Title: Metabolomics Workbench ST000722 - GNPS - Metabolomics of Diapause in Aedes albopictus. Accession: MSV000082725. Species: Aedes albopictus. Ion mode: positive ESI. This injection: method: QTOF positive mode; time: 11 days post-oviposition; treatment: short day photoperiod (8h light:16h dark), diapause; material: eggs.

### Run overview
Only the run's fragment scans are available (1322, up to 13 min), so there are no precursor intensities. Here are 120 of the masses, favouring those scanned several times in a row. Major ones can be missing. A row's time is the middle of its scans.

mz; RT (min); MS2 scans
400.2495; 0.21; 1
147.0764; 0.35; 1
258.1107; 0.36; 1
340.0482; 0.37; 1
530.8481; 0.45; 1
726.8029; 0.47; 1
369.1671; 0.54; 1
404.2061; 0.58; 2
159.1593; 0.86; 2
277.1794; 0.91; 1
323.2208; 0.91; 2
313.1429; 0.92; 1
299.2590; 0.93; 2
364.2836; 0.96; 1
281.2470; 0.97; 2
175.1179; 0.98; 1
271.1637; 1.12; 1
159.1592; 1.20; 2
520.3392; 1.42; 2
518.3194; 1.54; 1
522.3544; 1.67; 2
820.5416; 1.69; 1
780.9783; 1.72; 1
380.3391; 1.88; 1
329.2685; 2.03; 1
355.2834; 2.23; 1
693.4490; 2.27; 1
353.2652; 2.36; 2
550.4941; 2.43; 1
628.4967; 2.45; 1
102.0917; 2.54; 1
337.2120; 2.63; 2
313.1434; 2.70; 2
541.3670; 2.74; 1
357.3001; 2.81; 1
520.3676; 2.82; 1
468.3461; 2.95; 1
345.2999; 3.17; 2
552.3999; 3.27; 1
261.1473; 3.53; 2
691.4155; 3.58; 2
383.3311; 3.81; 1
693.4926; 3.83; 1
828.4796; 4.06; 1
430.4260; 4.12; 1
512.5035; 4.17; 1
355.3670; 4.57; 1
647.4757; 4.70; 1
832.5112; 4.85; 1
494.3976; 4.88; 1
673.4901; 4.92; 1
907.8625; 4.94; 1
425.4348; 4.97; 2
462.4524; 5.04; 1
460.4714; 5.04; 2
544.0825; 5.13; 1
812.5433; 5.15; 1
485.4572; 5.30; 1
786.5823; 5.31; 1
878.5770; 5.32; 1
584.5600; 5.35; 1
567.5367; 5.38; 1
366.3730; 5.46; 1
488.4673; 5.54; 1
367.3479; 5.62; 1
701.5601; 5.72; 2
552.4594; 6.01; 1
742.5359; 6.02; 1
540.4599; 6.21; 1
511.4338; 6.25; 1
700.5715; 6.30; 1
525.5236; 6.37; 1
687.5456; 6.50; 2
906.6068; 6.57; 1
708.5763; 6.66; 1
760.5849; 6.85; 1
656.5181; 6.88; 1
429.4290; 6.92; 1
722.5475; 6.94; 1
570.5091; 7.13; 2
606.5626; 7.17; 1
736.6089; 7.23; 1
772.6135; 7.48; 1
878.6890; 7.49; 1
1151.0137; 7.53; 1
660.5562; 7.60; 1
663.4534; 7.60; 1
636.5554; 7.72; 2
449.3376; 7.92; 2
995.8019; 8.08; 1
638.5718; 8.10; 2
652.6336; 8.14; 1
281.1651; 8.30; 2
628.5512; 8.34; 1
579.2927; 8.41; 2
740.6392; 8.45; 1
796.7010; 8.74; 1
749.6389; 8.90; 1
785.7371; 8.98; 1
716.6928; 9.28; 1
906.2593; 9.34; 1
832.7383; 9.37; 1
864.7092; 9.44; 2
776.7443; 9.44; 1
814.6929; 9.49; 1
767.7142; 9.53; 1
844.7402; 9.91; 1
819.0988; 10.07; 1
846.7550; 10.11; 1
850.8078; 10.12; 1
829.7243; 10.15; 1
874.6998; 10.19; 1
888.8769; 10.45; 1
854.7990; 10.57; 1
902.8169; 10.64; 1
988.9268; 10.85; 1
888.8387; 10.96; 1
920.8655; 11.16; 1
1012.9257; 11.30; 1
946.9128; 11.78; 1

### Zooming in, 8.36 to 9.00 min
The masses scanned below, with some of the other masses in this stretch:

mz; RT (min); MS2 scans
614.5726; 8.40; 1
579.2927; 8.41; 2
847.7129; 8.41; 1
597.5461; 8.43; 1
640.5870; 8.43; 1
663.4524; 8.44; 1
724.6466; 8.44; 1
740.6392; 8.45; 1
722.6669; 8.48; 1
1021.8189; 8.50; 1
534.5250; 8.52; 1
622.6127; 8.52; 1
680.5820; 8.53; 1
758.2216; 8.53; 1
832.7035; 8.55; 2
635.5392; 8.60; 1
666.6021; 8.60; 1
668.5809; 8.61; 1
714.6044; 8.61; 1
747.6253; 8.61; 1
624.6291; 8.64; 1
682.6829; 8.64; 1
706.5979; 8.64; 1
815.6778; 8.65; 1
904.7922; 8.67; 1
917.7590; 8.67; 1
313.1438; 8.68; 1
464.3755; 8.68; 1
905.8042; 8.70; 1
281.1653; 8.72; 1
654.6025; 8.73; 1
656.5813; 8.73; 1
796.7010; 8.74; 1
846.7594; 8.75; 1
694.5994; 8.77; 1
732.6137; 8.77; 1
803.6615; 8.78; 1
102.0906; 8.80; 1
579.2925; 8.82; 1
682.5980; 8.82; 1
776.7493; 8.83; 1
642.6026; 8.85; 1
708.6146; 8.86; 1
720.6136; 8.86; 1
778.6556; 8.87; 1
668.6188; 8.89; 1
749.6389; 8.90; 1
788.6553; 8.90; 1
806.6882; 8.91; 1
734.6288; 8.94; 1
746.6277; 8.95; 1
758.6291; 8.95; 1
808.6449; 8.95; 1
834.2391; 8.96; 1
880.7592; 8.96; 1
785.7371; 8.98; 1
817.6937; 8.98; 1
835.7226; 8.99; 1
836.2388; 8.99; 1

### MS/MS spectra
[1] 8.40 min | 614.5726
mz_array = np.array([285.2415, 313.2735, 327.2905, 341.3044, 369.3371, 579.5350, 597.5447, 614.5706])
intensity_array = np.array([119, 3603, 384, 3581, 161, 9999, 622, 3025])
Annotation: Fragments are those of a diacylglycerol. Mass fits DG 16:0_18:0, C37H72O5, as [M+NH4]+.
Annotated peaks: 614.5706 precursor; 597.5447 C37H73O5+ loss of NH3; 579.5350 C37H71O4+ loss of H2O + NH3; 341.3044 C21H41O3+; 313.2735 C19H37O3+

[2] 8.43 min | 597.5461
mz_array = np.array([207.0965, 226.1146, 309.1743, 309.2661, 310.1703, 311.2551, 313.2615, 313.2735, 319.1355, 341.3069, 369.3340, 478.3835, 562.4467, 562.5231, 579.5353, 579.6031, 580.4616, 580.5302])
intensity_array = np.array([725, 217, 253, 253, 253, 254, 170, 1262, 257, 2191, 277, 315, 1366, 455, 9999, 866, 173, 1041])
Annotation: Comes out with scan 1, and the two masses fit one molecule, C37H72O5, as [M+NH4]+ there and [M+H]+ here. The ion is then C37H73O5+.
Annotated peaks: 579.5353 C37H71O4+ loss of H2O; 313.2735 C19H37O3+

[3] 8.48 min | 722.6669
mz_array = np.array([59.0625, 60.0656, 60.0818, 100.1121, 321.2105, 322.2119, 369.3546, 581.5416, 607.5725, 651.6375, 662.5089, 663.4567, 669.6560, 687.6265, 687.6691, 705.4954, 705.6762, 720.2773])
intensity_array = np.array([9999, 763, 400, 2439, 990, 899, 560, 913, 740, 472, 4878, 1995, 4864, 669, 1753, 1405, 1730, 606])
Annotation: Best ion formula, uncertain: C45H88NO5+.

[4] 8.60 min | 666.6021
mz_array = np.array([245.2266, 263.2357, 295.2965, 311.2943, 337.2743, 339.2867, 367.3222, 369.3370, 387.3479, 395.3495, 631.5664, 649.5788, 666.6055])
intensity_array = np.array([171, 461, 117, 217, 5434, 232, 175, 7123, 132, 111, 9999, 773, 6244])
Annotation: Lipid: DG 18:2_20:0 (C41H76O5, [M+NH4]+). Double-bond positions are not determined.
Annotated peaks: 666.6055 precursor; 649.5788 C41H77O5+ loss of NH3; 631.5664 C41H75O4+ loss of H2O + NH3; 369.3370 C23H45O3+; 337.2743 C21H37O3+; 263.2357 C18H31O+

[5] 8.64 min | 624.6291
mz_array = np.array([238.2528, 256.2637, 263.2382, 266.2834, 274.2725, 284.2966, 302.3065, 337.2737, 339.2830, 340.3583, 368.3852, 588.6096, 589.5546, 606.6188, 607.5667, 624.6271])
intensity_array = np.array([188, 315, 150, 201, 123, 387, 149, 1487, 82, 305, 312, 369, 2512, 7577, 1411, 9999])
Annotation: A weak lead: Cer 40:0;O2, C40H81NO3, [M+H]+. (p = 0.62).
Annotated peaks: 624.6271 precursor; 606.6188 C40H80NO2+ loss of H2O; 588.6096 C40H78NO+ loss of 2 H2O; 340.3583 C22H46NO+; 256.2637 C16H34NO+

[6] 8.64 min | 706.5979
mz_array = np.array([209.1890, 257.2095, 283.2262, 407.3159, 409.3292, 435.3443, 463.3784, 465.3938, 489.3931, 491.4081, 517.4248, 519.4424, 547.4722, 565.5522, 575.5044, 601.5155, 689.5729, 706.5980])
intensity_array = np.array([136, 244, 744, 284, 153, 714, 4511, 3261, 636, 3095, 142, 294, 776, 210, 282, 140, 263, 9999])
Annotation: Level 3: TG 40:3 | C43H76O6 | [M+NH4]+. Sum composition; the individual chains are not resolved.
Annotated peaks: 706.5980 precursor; 689.5729 C43H77O6+ loss of NH3; 575.5044 C37H67O4+; 565.5522 C37H73O3+; 547.4722 C35H63O4+; 519.4424 C33H59O4+; 491.4081 C31H55O4+; 489.3931 C31H53O4+; 465.3938 C29H53O4+; 463.3784 C29H51O4+; 435.3443 C27H47O4+; 407.3159 C25H43O4+; 283.2262 C17H31O3+; 257.2095 C15H29O3+

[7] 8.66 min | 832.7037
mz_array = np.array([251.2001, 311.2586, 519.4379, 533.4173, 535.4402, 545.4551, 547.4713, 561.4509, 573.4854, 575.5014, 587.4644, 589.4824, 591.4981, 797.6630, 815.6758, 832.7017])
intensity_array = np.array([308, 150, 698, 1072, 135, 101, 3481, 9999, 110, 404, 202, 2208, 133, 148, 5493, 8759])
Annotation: Best ion formula, uncertain: C51H94NO7+. (p = 0.54).
Annotated peaks: 832.7017 precursor; 815.6758 C51H91O7+ loss of NH3; 589.4824 C37H65O5+; 575.5014 C37H67O4+; 561.4509 C35H61O5+; 547.4713 C35H63O4+; 533.4173 C33H57O5+; 519.4379 C33H59O4+

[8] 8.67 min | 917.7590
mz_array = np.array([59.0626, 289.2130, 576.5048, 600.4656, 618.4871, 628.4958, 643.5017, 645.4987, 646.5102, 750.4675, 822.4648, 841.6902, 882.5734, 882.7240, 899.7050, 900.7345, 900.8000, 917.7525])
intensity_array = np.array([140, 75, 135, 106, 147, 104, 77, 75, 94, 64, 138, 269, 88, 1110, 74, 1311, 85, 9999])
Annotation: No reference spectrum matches. Formula: undetermined. Losses from the precursor: NH3 to 900.7345, H2O + NH3 to 882.7240.

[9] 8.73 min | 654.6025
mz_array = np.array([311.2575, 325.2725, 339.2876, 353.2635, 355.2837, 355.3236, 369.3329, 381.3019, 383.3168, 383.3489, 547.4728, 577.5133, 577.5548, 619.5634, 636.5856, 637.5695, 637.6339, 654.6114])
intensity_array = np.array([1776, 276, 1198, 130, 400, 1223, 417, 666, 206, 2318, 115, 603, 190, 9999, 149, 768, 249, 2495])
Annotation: diacylglycerol; DG 37:1; C40H76O5; [M+NH4]+. Sum composition; the individual chains are not resolved.
Annotated peaks: 619.5634 C40H75O4+ loss of H2O + NH3; 355.3236 C25H41N+•; 339.2876 C21H39O3+; 311.2575 C19H35O3+

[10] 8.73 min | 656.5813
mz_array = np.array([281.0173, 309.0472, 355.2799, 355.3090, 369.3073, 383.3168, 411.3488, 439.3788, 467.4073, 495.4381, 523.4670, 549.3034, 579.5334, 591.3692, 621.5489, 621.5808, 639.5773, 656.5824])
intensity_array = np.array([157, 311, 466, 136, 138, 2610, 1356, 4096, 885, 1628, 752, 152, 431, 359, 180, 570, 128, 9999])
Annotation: [M+NH4]+ of TG 36:0, C39H74O6 (rule-based lipid annotation).
Annotated peaks: 656.5824 precursor; 579.5334 C37H71O4+ loss of C2H7NO2; 495.4381 C31H59O4+; 467.4073 C29H55O4+; 439.3788 C27H51O4+; 411.3488 C25H47O4+; 383.3168 C23H43O4+

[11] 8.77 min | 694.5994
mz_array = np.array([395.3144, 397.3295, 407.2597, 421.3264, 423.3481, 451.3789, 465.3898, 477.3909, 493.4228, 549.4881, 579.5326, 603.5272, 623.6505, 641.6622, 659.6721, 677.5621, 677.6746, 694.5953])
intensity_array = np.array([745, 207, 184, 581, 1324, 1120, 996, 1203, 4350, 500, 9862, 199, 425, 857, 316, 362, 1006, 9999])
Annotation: Level 3: TG 39:2 | C42H76O6 | [M+NH4]+. Only the total of carbons and double bonds is known.
Annotated peaks: 694.5953 precursor; 579.5326 C37H71O4+; 549.4881 C35H65O4+; 493.4228 C31H57O4+; 477.3909 C30H53O4+; 451.3789 C28H51O4+; 423.3481 C26H47O4+; 395.3144 C24H43O4+

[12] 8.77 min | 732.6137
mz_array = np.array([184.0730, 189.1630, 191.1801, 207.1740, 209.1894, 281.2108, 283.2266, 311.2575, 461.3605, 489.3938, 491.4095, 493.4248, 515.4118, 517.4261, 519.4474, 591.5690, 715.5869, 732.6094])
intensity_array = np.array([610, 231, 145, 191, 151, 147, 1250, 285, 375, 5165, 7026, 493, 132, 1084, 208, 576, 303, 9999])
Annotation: [M+NH4]+ of TG 42:4, C45H78O6 (rule-based lipid annotation).
Annotated peaks: 732.6094 precursor; 715.5869 C45H79O6+ loss of NH3; 591.5690 C39H75O3+; 517.4261 C33H57O4+; 493.4248 C31H57O4+; 491.4095 C31H55O4+; 489.3938 C31H53O4+; 461.3605 C29H49O4+; 311.2575 C19H35O3+; 283.2266 C17H31O3+

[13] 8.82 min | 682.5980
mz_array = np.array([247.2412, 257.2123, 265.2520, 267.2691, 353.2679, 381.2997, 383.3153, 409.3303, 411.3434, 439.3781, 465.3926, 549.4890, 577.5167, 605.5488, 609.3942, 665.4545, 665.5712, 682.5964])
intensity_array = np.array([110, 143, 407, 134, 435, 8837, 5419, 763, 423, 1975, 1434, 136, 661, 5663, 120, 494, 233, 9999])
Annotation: [M+NH4]+ of TG 38:1, C41H76O6 (rule-based lipid annotation). Sum composition; the individual chains are not resolved.
Annotated peaks: 682.5964 precursor; 605.5488 C39H73O4+ loss of C2H7NO2; 577.5167 C37H69O4+; 465.3926 C29H53O4+; 439.3781 C27H51O4+; 409.3303 C25H45O4+; 383.3153 C23H43O4+; 381.2997 C23H41O4+; 353.2679 C21H37O4+; 265.2520 C18H33O+

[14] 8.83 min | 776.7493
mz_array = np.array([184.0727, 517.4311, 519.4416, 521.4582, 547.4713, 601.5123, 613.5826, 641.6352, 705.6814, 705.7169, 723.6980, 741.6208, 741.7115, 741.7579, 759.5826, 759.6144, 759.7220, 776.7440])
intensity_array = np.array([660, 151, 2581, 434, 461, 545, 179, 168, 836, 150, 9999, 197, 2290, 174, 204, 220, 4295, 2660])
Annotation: Likely formula C50H94O4 ([M+NH4]+, ion C50H98NO4+). (p = 0.82). Likely class: Fatty Acyls.
Annotated peaks: 776.7440 precursor; 759.7220 C50H95O4+ loss of NH3; 741.7115 C50H93O3+ loss of H2O + NH3; 723.6980 C50H91O2+ loss of 2 H2O + NH3; 521.4582 C33H61O4+
Candidates for C50H94O4 [M+NH4]+, with the chance of each: 32-[(9Z,12Z)-octadeca-9,12-dienoyl]oxydotriacontanoic acid, CCCCCC=CCC=CCCCCCCCC(=O)OCCCCCCCCCCCCCCCCCCCCCCCCCCCCCCCC(=O)O, p=0.18; not listed, p=0.82

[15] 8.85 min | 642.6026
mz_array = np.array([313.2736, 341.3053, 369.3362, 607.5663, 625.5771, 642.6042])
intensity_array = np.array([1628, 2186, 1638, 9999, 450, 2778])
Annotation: [M+NH4]+ of DG 36:0, C39H76O5 (rule-based lipid annotation). Sum composition; the individual chains are not resolved.
Annotated peaks: 642.6042 precursor; 625.5771 C39H77O5+ loss of NH3; 607.5663 C39H75O4+ loss of H2O + NH3; 369.3362 C23H45O3+; 341.3053 C21H41O3+; 313.2736 C19H37O3+

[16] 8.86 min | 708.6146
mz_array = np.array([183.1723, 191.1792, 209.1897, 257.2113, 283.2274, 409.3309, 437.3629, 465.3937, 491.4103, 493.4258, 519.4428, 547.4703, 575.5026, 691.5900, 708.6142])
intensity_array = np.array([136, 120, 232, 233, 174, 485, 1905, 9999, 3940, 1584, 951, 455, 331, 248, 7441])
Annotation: triacylglycerol; TG 40:2; C43H78O6; [M+NH4]+.
Annotated peaks: 708.6142 precursor; 547.4703 C35H63O4+; 519.4428 C33H59O4+; 493.4258 C31H57O4+; 491.4103 C31H55O4+; 465.3937 C29H53O4+; 437.3629 C27H49O4+; 409.3309 C25H45O4+

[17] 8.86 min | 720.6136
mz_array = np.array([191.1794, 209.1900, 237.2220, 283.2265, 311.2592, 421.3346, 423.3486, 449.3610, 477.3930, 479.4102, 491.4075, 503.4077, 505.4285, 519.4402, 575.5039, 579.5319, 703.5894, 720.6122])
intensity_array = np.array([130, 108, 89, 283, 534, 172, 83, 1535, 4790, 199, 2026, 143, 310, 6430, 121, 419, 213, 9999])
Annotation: Lipid: TG 41:3 (C44H78O6, [M+NH4]+). Sum composition; the individual chains are not resolved.
Annotated peaks: 720.6122 precursor; 579.5319 C37H71O4+; 519.4402 C33H59O4+; 491.4075 C31H55O4+; 477.3930 C30H53O4+; 449.3610 C28H49O4+; 311.2592 C19H35O3+; 283.2265 C17H31O3+

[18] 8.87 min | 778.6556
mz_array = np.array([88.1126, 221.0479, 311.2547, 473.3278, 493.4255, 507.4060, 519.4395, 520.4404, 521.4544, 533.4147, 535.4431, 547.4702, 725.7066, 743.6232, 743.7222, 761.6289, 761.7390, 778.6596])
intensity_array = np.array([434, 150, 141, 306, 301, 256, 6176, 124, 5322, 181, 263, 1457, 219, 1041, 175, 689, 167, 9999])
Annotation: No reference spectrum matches. Formula: undetermined. Losses from the precursor: NH3 to 761.6289. Fragments with one fitting formula: 88.1126 C5H14N+.

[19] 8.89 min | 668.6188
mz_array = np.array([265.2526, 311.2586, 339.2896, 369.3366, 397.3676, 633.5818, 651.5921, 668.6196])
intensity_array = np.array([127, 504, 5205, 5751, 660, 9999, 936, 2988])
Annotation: [M+NH4]+ of DG 18:1_20:0, C41H78O5 (rule-based lipid annotation).
Annotated peaks: 668.6196 precursor; 651.5921 C41H79O5+ loss of NH3; 633.5818 C41H77O4+ loss of H2O + NH3; 397.3676 C25H49O3+; 369.3366 C23H45O3+; 339.2896 C21H39O3+; 311.2586 C19H35O3+

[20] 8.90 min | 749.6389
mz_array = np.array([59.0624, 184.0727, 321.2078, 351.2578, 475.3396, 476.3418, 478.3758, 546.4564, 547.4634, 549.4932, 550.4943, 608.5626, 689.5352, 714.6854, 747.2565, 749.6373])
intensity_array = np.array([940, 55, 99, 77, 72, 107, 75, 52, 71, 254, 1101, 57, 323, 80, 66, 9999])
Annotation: Ion formula C45H85N2O6+; adduct and structure open. This ion alone may not settle the call.

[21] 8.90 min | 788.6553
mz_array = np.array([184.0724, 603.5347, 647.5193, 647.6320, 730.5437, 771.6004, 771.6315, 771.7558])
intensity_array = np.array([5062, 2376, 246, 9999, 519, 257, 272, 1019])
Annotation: Ion formula C45H91NO7P+; adduct and structure open. (p = 0.97). Likely class: Glycerophospholipids.
Annotated peaks: 647.6320 C43H83O3+; 184.0724 C5H15NO4P+

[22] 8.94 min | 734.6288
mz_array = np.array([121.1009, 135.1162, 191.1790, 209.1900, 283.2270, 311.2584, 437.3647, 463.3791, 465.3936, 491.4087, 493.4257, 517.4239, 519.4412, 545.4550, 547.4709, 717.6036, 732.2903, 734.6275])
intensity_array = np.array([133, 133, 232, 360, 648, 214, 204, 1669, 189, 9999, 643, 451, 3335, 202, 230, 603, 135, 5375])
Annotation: Level 3: TG 42:3 | C45H80O6 | [M+NH4]+.
Annotated peaks: 734.6275 precursor; 717.6036 C45H81O6+ loss of NH3; 519.4412 C33H59O4+; 517.4239 C33H57O4+; 493.4257 C31H57O4+; 491.4087 C31H55O4+; 463.3791 C29H51O4+; 283.2270 C17H31O3+

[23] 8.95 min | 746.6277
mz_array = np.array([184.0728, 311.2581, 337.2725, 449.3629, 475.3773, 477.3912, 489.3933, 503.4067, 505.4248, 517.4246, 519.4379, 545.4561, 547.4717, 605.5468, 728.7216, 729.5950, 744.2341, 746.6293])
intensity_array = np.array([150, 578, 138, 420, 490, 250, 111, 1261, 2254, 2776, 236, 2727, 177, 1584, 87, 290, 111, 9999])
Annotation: [M+NH4]+ of TG 43:4, C46H80O6 (rule-based lipid annotation). Sum composition; the individual chains are not resolved.
Annotated peaks: 746.6293 precursor; 605.5468 C39H73O4+; 547.4717 C35H63O4+; 545.4561 C35H61O4+; 519.4379 C33H59O4+; 517.4246 C33H57O4+; 505.4248 C32H57O4+; 503.4067 C32H55O4+; 489.3933 C31H53O4+; 477.3912 C30H53O4+; 475.3773 C30H51O4+; 449.3629 C28H49O4+; 337.2725 C21H37O3+; 311.2581 C19H35O3+

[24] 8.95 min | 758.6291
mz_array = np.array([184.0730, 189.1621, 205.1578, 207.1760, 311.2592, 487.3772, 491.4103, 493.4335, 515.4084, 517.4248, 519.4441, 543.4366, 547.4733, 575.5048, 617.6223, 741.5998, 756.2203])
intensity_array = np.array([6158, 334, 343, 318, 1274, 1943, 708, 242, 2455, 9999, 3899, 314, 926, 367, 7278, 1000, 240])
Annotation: Level 3: TG 44:5 | C47H80O6 | [M+NH4]+. Only the total of carbons and double bonds is known.
Annotated peaks: 741.5998 C47H81O6+ loss of NH3; 617.6223 C42H81O2+; 547.4733 C35H63O4+; 517.4248 C33H57O4+; 515.4084 C33H55O4+; 491.4103 C31H55O4+; 487.3772 C31H51O4+; 311.2592 C19H35O3+

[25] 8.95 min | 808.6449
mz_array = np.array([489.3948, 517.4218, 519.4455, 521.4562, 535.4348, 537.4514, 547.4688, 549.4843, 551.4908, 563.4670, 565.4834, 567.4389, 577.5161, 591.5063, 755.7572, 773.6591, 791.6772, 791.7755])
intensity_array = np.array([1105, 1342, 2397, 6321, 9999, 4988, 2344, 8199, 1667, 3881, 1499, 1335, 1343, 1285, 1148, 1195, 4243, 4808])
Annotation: Ion formula C51H86NO6+; adduct and structure open. (p = 0.91). Likely class: Glycerolipids.
Annotated peaks: 577.5161 C37H69O4+; 567.4389 C37H59O4+; 565.4834 C35H65O5+; 563.4670 C35H63O5+; 549.4843 C35H65O4+; 547.4688 C35H63O4+; 537.4514 C33H61O5+; 535.4348 C33H59O5+; 521.4562 C33H61O4+; 517.4218 C33H57O4+; 489.3948 C31H53O4+

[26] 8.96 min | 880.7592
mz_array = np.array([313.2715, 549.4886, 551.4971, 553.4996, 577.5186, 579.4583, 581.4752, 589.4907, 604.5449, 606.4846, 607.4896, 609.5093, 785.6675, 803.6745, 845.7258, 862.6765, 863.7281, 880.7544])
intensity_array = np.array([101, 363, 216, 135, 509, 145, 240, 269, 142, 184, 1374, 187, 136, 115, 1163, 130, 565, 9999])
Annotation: Best ion formula, uncertain: C53H102NO8+. (p = 0.54).
Annotated peaks: 880.7544 precursor; 863.7281 C53H99O8+ loss of NH3; 845.7258 C53H97O7+ loss of H2O + NH3; 803.6745 C50H91O7+; 785.6675 C50H89O6+; 609.5093 C37H69O6+; 607.4896 C37H67O6+; 606.4846 C37H66O6+•; 604.5449 C39H72O4+•; 581.4752 C35H65O6+; 579.4583 C35H63O6+; 577.5186 C37H69O4+; 549.4886 C35H65O4+; 313.2715 C19H37O3+

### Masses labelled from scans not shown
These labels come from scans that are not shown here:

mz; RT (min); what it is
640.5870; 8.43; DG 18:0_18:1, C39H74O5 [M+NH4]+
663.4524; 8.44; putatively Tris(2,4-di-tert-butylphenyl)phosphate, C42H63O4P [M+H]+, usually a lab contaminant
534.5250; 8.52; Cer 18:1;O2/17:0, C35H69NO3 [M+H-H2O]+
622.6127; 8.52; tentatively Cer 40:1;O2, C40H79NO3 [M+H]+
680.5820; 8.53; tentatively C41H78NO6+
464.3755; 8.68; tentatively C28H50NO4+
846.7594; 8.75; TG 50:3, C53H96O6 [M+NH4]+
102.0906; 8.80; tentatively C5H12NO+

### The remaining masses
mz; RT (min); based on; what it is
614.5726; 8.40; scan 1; DG 16:0_18:0, C37H72O5 [M+NH4]+
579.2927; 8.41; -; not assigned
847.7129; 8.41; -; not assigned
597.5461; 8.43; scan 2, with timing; probably [M+H]+ of the molecule that gives 614.5726 (DG 16:0_18:0)
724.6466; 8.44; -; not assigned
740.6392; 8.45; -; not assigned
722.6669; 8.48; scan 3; tentatively C45H88NO5+
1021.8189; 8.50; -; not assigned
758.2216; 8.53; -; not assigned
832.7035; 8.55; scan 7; tentatively C51H94NO7+
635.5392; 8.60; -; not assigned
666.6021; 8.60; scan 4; DG 18:2_20:0, C41H76O5 [M+NH4]+
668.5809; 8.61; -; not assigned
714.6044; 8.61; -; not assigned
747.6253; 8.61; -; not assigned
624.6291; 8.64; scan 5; tentatively Cer 40:0;O2, C40H81NO3 [M+H]+
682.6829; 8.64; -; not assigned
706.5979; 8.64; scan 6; TG 40:3, C43H76O6 [M+NH4]+
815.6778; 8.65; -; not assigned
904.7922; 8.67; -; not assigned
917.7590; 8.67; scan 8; not assigned
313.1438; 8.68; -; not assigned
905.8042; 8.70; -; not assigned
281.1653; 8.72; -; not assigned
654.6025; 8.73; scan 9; DG 37:1, C40H76O5 [M+NH4]+
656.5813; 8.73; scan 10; TG 36:0, C39H74O6 [M+NH4]+
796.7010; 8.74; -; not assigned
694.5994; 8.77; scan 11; TG 39:2, C42H76O6 [M+NH4]+
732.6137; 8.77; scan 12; TG 42:4, C45H78O6 [M+NH4]+
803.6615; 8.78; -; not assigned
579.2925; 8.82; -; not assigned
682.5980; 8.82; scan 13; TG 38:1, C41H76O6 [M+NH4]+
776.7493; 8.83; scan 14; probably C50H94O4 [M+NH4]+
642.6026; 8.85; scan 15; DG 36:0, C39H76O5 [M+NH4]+
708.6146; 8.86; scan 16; TG 40:2, C43H78O6 [M+NH4]+
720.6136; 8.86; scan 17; TG 41:3, C44H78O6 [M+NH4]+
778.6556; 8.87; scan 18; not assigned
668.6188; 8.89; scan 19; DG 18:1_20:0, C41H78O5 [M+NH4]+
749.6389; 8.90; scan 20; probably C45H85N2O6+
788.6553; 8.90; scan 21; C45H91NO7P+
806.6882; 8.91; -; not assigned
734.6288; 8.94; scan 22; TG 42:3, C45H80O6 [M+NH4]+
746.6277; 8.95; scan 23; TG 43:4, C46H80O6 [M+NH4]+
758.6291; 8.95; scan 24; TG 44:5, C47H80O6 [M+NH4]+
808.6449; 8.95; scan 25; C51H86NO6+
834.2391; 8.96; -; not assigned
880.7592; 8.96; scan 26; tentatively C53H102NO8+
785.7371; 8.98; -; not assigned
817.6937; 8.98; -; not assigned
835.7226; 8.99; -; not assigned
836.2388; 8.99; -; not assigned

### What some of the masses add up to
- At 8.40 min, 2 masses probably come from one molecule, DG 16:0_18:0 (C37H72O5): 614.5726 [M+NH4]+ and 597.5461 [M+H]+.